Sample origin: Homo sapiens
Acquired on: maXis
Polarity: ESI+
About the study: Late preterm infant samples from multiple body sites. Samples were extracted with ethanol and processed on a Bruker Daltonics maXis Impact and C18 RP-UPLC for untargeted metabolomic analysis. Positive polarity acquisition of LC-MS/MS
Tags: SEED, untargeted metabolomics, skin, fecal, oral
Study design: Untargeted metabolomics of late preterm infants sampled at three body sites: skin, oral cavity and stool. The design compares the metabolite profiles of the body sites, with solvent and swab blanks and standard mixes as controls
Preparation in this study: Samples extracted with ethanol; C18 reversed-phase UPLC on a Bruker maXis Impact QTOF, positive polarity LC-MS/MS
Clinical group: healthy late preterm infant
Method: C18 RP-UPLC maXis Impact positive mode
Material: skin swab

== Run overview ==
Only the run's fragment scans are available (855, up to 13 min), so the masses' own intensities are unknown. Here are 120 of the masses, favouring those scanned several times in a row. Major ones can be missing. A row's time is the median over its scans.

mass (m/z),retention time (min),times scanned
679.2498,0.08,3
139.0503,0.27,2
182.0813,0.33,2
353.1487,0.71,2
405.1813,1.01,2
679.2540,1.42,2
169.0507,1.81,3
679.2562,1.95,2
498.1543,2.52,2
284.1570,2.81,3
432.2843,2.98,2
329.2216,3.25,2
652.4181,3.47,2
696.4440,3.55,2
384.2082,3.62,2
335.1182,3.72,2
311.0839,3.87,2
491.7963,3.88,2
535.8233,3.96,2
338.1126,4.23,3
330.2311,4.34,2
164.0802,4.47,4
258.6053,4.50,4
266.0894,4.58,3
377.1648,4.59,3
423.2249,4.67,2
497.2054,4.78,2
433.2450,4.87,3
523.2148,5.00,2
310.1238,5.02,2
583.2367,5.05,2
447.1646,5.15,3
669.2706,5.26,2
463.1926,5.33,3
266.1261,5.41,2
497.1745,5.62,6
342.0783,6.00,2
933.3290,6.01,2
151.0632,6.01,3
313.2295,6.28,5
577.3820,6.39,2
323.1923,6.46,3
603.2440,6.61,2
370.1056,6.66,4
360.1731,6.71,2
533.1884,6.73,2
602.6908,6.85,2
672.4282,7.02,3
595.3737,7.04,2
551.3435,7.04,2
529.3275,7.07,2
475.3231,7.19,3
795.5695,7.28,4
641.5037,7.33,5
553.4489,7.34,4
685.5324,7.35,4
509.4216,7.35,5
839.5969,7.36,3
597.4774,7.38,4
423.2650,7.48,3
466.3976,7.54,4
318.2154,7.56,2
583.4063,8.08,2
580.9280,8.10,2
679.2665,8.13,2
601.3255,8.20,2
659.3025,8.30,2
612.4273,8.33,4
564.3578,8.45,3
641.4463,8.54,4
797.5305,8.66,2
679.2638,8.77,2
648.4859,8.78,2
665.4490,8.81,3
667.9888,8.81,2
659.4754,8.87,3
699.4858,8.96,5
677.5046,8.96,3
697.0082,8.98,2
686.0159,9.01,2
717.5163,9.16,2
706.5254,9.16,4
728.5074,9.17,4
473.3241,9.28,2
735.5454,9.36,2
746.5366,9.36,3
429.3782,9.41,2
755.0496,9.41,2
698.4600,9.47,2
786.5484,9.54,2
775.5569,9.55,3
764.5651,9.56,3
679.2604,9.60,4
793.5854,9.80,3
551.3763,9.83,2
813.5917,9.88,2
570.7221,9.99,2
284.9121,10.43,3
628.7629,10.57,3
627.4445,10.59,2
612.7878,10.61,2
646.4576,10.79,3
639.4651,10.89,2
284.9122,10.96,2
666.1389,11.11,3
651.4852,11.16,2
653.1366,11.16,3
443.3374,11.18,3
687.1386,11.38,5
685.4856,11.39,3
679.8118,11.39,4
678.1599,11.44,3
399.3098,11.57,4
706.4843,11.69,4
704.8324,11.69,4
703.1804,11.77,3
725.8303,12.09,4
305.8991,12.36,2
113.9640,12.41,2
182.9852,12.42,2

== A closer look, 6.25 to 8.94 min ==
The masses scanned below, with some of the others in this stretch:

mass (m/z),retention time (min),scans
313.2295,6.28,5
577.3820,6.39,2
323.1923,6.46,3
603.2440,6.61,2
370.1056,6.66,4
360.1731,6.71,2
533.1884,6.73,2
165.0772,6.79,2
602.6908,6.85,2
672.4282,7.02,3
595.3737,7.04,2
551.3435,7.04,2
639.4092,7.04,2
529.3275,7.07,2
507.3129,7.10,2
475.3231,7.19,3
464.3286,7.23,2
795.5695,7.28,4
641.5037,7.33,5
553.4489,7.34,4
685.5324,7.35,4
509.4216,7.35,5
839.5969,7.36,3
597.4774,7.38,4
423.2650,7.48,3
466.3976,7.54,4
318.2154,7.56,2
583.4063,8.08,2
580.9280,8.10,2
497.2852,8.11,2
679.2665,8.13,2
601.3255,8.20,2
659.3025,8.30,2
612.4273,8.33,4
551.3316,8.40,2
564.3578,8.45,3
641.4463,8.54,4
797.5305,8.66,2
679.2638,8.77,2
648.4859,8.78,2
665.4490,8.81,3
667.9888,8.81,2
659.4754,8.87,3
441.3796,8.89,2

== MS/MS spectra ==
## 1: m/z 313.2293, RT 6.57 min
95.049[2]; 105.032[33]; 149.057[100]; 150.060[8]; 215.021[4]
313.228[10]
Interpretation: Ion formula probably C18H31O4+. The selected precursor is its M+2 isotope peak.

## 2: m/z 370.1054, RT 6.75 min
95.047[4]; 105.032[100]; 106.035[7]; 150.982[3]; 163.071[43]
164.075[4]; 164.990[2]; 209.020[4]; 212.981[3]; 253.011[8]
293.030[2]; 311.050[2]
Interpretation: Tentative formulas, best first: C16H18F2N3O3S+, score 0.84. If right, neutral C16H17F2N3O3S, [M+H]+. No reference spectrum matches.

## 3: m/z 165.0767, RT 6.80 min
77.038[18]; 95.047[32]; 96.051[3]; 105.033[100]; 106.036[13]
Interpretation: Tentative formulas, best first: C7H9N4O+, score 0.52. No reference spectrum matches.

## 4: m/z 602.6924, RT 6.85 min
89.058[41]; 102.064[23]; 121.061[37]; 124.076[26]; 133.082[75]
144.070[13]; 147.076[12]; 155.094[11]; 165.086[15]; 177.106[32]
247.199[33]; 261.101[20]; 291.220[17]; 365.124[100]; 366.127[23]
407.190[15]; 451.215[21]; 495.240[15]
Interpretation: By mass alone: 89.058 C4H9O2+. Commonly read as 89.058 (polyethylene glycol unit), though other structures fit. No confident formula. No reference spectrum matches.

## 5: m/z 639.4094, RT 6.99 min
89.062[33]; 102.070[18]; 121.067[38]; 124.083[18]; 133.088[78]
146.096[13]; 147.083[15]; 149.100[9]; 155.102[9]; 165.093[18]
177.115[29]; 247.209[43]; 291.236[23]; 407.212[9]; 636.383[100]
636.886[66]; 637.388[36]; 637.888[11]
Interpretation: Ion formula probably C33H60NaO10+. This scan alone may not settle the call.

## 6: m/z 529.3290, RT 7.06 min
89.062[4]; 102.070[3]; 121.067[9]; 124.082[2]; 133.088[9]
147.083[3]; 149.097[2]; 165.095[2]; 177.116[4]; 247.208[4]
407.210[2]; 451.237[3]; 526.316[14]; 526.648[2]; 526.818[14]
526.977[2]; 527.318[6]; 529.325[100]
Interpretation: Ion formula probably C26H51NaO7P+. Another ion of the same compound would help confirm this.

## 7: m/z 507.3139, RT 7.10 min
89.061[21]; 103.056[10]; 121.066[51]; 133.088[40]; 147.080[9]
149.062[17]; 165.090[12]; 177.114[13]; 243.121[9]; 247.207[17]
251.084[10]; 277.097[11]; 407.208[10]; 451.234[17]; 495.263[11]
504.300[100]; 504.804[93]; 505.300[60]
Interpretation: By mass alone: 89.061 C4H9O2+. Commonly read as 89.061 (polyethylene glycol unit), though other structures fit. No confident formula. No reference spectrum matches.

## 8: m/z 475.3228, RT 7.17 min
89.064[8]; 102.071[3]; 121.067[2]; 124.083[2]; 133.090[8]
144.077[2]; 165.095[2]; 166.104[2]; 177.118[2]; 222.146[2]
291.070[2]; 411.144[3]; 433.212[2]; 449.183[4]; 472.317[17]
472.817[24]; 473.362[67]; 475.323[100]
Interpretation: Ion formula probably C27H43N2O5+. The call may need more than this one scan.

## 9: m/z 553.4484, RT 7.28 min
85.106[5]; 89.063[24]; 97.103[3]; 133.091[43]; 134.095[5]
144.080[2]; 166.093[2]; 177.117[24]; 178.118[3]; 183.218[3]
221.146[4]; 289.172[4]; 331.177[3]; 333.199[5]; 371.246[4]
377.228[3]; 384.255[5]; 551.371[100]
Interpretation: Ion formula probably C28H61N2O8+. Another ion of the same compound would help confirm this. Some main peaks are unassigned, so the spectrum may be mixed.

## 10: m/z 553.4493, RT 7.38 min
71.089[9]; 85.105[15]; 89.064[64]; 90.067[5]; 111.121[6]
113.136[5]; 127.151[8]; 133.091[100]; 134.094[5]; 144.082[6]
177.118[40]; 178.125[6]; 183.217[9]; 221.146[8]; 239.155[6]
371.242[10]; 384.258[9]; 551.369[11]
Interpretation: Ion formula probably C28H61N2O8+. Another ion of the same compound would help confirm this. Some main peaks are unassigned, so the spectrum may be mixed.

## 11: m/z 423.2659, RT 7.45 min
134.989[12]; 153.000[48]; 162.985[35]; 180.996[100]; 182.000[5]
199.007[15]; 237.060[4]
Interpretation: Tentative formulas, best first: C23H39N2O3S+, score 0.11. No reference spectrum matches.

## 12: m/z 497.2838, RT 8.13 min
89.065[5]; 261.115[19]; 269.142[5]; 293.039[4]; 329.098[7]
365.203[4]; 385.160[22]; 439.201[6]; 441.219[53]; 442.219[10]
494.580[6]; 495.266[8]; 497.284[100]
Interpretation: Ion formula C28H43NaO4P+; adduct and structure open. Another ion of the same compound would help confirm this.

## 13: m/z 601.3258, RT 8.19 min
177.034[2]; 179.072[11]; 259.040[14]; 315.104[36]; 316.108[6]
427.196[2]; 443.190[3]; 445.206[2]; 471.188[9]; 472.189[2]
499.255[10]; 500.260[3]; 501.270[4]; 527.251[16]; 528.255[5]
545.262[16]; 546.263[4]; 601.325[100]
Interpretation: Neutral losses: C4H8 to 545.262. Tentative formulas, best first: C30H49O12+, score 0.10. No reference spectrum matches.

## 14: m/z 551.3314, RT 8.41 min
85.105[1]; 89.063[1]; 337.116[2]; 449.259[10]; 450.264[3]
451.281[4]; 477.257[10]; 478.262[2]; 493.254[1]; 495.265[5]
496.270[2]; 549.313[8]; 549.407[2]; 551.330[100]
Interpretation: Ion formula probably C33H44FN2O4+. This scan alone may not settle the call. Estimated probability 0.71.
Chance of each structure for C33H43FN2O4 [M+H]+:
  Cc1nc2c(cc(C3CCC(C)(C)CC3)n2C)c(-c2cc(F)c3c(c2C)CCCO3)c1C(OC(C)(C)C)C(=O)O: 0.27
  other: 0.73
Peaks:
  m/z 551.330 precursor
  m/z 495.265 C29H36FN2O4+ (loss of C4H8)
  m/z 493.254 C29H34FN2O4+ (loss of C4H10)
  m/z 477.257 C29H34FN2O3+ (loss of C4H10O)
  m/z 337.116 C19H17N2O4+

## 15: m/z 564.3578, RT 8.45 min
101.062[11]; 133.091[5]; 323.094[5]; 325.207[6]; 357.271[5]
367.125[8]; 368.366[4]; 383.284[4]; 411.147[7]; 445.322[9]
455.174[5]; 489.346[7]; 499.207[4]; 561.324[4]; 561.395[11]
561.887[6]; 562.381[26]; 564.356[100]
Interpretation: By mass alone: 101.062 C5H9O2+. No confident formula. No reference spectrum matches.

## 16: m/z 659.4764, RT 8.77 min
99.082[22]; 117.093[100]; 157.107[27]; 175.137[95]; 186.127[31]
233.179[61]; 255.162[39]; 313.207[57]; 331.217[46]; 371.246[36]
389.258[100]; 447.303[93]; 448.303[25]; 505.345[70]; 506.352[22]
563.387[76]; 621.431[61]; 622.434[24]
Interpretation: By mass alone: 117.093 C6H13O2+, 99.082 C6H11O+. No confident formula. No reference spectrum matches.

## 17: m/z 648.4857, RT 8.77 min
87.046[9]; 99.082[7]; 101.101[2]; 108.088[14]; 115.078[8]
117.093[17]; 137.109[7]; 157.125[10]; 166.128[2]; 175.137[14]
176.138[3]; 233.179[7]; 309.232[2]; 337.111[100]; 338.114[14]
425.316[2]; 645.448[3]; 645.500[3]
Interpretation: By mass alone: 137.109 C8H13N2+, 99.082 C6H11O+. No confident formula. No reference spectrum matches.

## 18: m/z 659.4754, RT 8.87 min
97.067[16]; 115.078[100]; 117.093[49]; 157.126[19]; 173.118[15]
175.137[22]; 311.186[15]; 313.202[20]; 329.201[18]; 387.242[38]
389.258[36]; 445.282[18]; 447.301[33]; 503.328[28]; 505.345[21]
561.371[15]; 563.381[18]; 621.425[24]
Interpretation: Ion formula probably C34H68NaO10+. Another ion of the same compound would help confirm this. Some main peaks are unassigned, so the spectrum may be mixed.

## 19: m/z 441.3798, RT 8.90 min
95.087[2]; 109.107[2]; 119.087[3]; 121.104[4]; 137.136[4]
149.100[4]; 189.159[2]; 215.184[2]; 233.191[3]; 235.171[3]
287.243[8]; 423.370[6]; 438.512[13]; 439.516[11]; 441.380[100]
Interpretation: Neutral losses: H2O to 423.370. By mass alone: 95.087 C7H11+. No confident formula. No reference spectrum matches.

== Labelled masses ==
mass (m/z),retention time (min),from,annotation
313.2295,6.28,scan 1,perhaps an isotope peak of C18H31O4+
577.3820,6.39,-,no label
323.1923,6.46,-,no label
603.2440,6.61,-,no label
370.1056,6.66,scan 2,no label
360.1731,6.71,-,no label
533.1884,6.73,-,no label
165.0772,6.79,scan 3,no label
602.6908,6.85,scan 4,no label
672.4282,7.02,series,"likely a PEG-type polymer or detergent, one of a series 44.026 Da apart in neutral mass"
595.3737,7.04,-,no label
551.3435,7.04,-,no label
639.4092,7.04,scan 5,tentatively C33H60NaO10+
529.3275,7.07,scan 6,tentatively C26H51NaO7P+
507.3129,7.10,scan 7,no label
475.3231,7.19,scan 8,tentatively C27H43N2O5+
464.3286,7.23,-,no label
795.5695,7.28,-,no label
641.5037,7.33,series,"likely a PEG-type polymer or detergent, one of a series 44.026 Da apart in neutral mass"
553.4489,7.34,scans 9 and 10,tentatively C28H61N2O8+ (the spectrum may be mixed)
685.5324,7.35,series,"likely a PEG-type polymer or detergent, one of a series 44.026 Da apart in neutral mass"
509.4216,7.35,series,"likely a PEG-type polymer or detergent, one of a series 44.026 Da apart in neutral mass"
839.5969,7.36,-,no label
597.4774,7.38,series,"likely a PEG-type polymer or detergent, one of a series 44.026 Da apart in neutral mass"
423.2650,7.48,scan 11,no label
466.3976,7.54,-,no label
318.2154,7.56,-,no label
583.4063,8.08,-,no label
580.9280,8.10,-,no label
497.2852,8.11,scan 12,probably C28H43NaO4P+
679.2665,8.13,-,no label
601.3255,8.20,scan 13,no label
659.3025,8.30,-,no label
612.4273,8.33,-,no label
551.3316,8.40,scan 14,tentatively C33H44FN2O4+
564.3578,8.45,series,"likely a PEG-type polymer or detergent, one of a series 44.026 Da apart in neutral mass"
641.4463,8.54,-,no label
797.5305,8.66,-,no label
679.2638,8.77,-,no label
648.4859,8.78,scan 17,no label
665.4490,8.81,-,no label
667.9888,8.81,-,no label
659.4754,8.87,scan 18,tentatively C34H68NaO10+ (the spectrum may be mixed)
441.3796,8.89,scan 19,no label